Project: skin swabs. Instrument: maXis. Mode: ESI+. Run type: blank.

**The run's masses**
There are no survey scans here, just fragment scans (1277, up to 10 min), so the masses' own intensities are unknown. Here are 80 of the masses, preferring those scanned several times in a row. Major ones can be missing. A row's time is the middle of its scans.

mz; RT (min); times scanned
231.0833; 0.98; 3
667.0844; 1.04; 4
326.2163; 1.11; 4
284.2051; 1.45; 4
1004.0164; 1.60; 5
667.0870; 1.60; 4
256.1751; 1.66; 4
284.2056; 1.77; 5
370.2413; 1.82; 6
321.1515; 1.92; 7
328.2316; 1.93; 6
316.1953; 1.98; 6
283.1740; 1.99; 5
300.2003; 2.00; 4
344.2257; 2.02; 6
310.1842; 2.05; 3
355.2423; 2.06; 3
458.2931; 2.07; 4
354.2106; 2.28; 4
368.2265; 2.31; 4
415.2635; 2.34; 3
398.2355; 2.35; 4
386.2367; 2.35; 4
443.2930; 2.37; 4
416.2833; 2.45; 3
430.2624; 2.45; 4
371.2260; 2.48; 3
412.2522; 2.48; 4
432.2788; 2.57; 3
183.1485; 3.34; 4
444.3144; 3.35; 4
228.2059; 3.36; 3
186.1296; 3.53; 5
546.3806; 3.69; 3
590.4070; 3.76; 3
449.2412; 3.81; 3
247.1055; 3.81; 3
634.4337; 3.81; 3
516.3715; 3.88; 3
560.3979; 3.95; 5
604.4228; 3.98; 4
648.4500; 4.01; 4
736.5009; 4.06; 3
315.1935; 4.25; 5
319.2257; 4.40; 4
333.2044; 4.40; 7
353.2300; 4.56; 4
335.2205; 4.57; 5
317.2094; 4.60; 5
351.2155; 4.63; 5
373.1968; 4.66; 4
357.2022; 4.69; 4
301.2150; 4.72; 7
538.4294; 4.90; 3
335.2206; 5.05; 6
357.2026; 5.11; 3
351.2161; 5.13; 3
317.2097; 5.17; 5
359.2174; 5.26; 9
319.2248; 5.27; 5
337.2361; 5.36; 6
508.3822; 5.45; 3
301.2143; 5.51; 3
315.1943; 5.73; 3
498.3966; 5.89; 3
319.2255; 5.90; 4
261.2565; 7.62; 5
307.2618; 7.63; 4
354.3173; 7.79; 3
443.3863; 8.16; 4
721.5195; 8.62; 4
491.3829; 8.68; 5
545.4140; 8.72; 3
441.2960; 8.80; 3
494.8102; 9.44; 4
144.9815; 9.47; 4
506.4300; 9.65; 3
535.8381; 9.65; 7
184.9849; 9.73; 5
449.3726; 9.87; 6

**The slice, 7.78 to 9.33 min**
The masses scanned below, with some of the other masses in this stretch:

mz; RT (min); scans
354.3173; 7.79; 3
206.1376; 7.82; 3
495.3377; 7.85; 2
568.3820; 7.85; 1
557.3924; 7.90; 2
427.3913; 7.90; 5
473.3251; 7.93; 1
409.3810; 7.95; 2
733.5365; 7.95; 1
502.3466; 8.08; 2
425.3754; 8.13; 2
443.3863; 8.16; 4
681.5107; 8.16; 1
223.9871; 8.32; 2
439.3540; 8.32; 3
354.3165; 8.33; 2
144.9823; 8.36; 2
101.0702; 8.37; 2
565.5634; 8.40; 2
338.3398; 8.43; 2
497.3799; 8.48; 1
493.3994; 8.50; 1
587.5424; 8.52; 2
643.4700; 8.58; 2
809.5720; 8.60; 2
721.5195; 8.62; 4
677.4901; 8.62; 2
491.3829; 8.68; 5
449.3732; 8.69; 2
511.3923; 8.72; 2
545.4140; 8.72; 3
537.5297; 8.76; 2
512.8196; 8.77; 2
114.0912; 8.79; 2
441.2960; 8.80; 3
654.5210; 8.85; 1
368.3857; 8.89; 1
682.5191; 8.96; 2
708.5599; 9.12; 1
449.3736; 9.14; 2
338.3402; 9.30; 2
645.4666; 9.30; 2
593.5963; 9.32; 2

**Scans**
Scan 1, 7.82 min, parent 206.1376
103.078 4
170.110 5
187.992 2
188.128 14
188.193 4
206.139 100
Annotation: Best ion formula, uncertain: C9H20NO4+.

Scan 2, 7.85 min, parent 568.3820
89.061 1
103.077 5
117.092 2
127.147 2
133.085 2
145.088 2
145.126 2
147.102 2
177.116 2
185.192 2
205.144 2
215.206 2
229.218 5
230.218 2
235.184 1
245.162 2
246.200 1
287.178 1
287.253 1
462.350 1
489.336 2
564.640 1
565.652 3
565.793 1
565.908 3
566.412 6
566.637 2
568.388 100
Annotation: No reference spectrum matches. No confident formula. Fragments with one fitting formula: 127.147 C9H19+, 103.077 C5H11O2+, 89.061 C4H9O2+.

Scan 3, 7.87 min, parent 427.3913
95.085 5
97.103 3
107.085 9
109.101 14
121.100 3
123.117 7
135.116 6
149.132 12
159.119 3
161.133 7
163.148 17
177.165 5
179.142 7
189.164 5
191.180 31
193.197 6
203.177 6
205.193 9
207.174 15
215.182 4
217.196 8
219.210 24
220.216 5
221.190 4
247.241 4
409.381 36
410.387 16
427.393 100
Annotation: Ion formula C30H51O+; adduct and structure open. Estimated probability 1.00.
Peaks:
m/z 95.085 C7H11+
m/z 107.085 C8H11+
m/z 109.101 C8H13+
m/z 121.100 C9H13+
m/z 123.117 C9H15+
m/z 135.116 C10H15+
m/z 149.132 C11H17+
m/z 161.133 C12H17+
m/z 163.148 C12H19+
m/z 177.165 C13H21+
m/z 179.142 C12H19O+
m/z 189.164 C14H21+
m/z 191.180 C14H23+
m/z 193.197 C14H25+
m/z 203.177 C15H23+
m/z 205.193 C15H25+
m/z 207.174 C14H23O+
m/z 215.182 C16H23+
m/z 217.196 C16H25+
m/z 219.210 C16H27+
m/z 221.190 C15H25O+
m/z 247.241 C18H31+
m/z 409.381 C30H49+ loss of H2O
m/z 427.393 C30H51O+ precursor

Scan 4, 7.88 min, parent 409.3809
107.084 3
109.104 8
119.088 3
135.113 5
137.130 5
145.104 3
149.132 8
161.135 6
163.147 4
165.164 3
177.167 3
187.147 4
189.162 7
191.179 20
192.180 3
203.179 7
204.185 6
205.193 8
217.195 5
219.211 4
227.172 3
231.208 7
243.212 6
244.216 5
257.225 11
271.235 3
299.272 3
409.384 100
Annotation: Ion formula C30H49+; adduct and structure open. Estimated probability 1.00.
Possible structures (probability):
beta-amyrin, CC1(C)CCC2(C)CCC3(C)C(=CCC4C5(C)CCC(O)C(C)(C)C5CCC43C)C2C1 as [M+H-H2O]+: 0.07
Dammarenediol II, CC(C)=CCCC(C)(O)C1CCC2(C)C1CCC1C3(C)CCC(O)C(C)(C)C3CCC12C as [M+H-2H2O]+: 0.06
something else: 0.87
Peaks:
m/z 107.084 C8H11+
m/z 149.132 C11H17+
m/z 163.147 C12H19+
m/z 165.164 C12H21+
m/z 187.147 C14H19+
m/z 189.162 C14H21+
m/z 191.179 C14H23+
m/z 203.179 C15H23+
m/z 205.193 C15H25+
m/z 217.195 C16H25+
m/z 219.211 C16H27+
m/z 231.208 C17H27+
m/z 243.212 C18H27+
m/z 257.225 C19H29+
m/z 299.272 C22H35+
m/z 409.384 C30H49+ precursor

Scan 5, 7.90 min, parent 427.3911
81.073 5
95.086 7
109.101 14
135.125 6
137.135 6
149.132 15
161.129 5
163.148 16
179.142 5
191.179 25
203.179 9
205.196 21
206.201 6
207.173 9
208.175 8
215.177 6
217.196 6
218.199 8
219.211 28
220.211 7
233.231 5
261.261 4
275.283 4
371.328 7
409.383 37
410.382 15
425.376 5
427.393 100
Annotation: Ion C30H51O+, likely [M+H]+ of C30H50O; structure open. Estimated probability 0.83.
Peaks:
m/z 95.086 C7H11+
m/z 109.101 C8H13+
m/z 149.132 C11H17+
m/z 163.148 C12H19+
m/z 179.142 C12H19O+
m/z 191.179 C14H23+
m/z 203.179 C15H23+
m/z 205.196 C15H25+
m/z 207.173 C14H23O+
m/z 215.177 C16H23+
m/z 217.196 C16H25+
m/z 219.211 C16H27+
m/z 371.328 C26H43O+ loss of C4H8
m/z 409.383 C30H49+ loss of H2O
m/z 427.393 C30H51O+ precursor

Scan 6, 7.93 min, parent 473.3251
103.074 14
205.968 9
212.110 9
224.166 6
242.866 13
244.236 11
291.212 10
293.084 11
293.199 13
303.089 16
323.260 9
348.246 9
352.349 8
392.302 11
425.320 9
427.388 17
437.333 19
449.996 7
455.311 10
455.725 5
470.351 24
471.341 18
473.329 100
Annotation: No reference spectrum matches. No confident formula. Mass differences fit H2O to 455.311, CH4S to 425.320.

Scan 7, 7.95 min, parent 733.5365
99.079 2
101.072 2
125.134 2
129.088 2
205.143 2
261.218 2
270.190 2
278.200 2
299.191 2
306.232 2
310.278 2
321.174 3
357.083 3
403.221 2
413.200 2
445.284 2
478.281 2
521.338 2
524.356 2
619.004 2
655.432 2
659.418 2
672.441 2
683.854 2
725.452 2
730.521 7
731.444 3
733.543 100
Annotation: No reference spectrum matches. No confident formula. Fragments with one fitting formula: 125.134 C9H17+, 101.072 C4H9N2O+.

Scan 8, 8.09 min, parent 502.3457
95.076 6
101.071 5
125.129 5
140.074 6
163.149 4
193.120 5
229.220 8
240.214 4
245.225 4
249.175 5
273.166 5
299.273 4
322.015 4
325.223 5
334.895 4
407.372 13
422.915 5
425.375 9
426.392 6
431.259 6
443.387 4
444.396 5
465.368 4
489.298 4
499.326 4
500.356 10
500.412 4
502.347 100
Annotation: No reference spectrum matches. No confident formula. Fragments with one fitting formula: 163.149 C12H19+, 101.071 C4H9N2O+.

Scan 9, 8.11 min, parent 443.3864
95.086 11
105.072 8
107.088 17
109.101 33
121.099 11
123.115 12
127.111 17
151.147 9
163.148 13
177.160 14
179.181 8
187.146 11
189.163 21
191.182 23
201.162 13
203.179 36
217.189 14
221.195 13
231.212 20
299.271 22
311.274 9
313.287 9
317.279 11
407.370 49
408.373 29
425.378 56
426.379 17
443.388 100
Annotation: Ion formula C30H51O2+; adduct and structure open. Estimated probability 0.99. Class: Prenol lipids.
Possible structures for C30H52O3 [M+H-H2O]+ (probability):
Panaxadiol, CC1(C)CCCC(C)(C2CCC3(C)C2C(O)CC2C4(C)CCC(O)C(C)(C)C4CCC23C)O1: 0.15
something else: 0.85
Peaks:
m/z 95.086 C7H11+
m/z 109.101 C8H13+
m/z 123.115 C9H15+
m/z 127.111 C8H15O+
m/z 151.147 C11H19+
m/z 163.148 C12H19+
m/z 179.181 C13H23+
m/z 187.146 C14H19+
m/z 189.163 C14H21+
m/z 201.162 C15H21+
m/z 203.179 C15H23+
m/z 231.212 C17H27+
m/z 299.271 C22H35+
m/z 311.274 C23H35+
m/z 313.287 C23H37+
m/z 407.370 C30H47+ loss of 2 H2O
m/z 425.378 C30H49O+ loss of H2O
m/z 443.388 C30H51O2+ precursor

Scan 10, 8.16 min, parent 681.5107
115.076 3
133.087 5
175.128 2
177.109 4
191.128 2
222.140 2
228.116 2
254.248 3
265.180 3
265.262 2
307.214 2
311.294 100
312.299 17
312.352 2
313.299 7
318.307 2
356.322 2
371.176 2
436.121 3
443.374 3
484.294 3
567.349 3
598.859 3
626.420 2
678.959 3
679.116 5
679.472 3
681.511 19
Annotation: Ion C36H73O11+, likely [M+H]+ of C36H72O11; structure open. A better scan would help confirm this. Estimated probability 0.85.
Possible structures for C36H72O11 [M+H]+ (probability):
CCCCCCCCCCCCCCCCCC(=O)OCCOCCOCCOCCOCCOCCOCCOCCOCCO: 0.38
something else: 0.62
Peaks:
m/z 133.087 C6H13O3+
m/z 311.294 C20H39O2+
m/z 681.511 C36H73O11+ precursor

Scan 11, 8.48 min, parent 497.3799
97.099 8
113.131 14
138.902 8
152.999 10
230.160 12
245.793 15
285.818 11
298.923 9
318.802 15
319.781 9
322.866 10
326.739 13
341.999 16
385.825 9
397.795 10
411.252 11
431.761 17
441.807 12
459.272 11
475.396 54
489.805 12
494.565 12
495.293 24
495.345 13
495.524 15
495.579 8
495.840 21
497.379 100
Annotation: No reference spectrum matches. No confident formula. Fragments with one fitting formula: 113.131 C8H17+, 97.099 C7H13+.

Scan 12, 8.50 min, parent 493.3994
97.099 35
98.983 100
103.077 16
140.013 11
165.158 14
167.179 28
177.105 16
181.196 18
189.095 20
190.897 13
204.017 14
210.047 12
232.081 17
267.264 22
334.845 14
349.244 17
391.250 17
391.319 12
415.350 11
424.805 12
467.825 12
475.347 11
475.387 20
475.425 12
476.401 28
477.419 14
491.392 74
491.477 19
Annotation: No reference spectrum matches. No confident formula. Mass differences fit H2O to 475.387, C6H6 to 415.350. Fragments with one fitting formula: 167.179 C12H23+, 97.099 C7H13+.

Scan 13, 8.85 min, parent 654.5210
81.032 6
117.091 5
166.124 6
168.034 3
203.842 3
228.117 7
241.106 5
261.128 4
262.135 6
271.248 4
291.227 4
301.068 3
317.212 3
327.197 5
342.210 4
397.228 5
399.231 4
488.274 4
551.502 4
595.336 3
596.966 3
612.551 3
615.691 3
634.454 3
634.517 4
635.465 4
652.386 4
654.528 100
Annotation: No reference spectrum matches. No confident formula. Mass differences fit HF to 634.517. Fragments with one fitting formula: 166.124 C10H16NO+.

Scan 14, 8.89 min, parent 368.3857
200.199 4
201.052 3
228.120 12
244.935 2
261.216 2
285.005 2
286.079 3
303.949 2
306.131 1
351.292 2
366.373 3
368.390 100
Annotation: Best ion formula, uncertain: C24H50NO+. A better scan would help confirm this.

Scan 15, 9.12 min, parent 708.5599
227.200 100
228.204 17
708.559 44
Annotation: Ion C38H78NO10+, likely [M+NH4]+ of C38H74O10; structure open. Estimated probability 0.91.
Possible structures for C38H74O10 [M+NH4]+ (probability):
CCCCCCCCCCCC(=O)OCCOCCOCCOCCOCCOCCOCCOC(=O)CCCCCCCCCCC: 0.48
something else: 0.52
Peaks:
m/z 227.200 C14H27O2+
m/z 708.559 C38H78NO10+ precursor

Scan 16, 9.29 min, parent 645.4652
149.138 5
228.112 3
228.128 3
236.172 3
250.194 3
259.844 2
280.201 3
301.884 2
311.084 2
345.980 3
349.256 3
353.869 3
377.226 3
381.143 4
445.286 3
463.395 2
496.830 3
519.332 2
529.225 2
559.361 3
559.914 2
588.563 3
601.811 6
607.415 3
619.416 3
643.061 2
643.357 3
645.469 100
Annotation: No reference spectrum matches. No confident formula. Fragments with one fitting formula: 149.138 C5H17N4O+.

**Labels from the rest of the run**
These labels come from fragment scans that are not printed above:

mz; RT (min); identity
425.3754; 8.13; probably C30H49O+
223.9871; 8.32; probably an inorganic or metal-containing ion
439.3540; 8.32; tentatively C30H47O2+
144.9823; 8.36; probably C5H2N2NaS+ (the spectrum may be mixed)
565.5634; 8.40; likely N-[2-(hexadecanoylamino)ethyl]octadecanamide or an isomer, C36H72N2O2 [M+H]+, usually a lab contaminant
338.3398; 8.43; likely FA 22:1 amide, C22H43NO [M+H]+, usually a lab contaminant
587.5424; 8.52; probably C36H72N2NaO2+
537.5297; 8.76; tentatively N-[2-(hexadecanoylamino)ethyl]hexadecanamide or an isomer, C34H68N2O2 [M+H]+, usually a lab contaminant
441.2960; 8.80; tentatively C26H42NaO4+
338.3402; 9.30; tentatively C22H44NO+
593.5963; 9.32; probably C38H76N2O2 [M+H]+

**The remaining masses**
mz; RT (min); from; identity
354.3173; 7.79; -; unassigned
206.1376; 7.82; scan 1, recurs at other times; tentatively C9H20NO4+ (perhaps background, or a peak's tail)
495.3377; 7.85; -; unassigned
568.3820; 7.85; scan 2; unassigned
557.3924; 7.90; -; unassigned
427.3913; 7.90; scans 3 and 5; probably C30H50O [M+H]+
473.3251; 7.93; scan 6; unassigned
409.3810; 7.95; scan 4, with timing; probably [M+H-H2O]+ of the molecule that gives 427.3913 (C30H50O)
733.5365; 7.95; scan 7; unassigned
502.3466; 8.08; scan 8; unassigned
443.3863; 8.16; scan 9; C30H51O2+
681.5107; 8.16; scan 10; probably C36H72O11 [M+H]+
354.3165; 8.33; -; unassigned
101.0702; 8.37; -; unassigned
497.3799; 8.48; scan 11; unassigned
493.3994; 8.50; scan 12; unassigned
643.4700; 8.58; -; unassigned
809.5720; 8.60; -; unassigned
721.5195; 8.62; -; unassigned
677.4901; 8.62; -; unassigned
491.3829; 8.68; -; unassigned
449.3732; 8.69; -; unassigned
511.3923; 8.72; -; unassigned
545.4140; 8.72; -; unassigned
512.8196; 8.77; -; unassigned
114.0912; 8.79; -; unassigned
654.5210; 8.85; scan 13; unassigned
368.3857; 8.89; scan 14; tentatively C24H50NO+
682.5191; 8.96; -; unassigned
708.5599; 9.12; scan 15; probably C38H74O10 [M+NH4]+
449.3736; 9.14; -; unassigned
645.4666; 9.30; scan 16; unassigned

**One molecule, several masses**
- At 7.90 min, 2 masses probably come from one molecule, C30H50O: 427.3913 [M+H]+ and 409.3810 [M+H-H2O]+.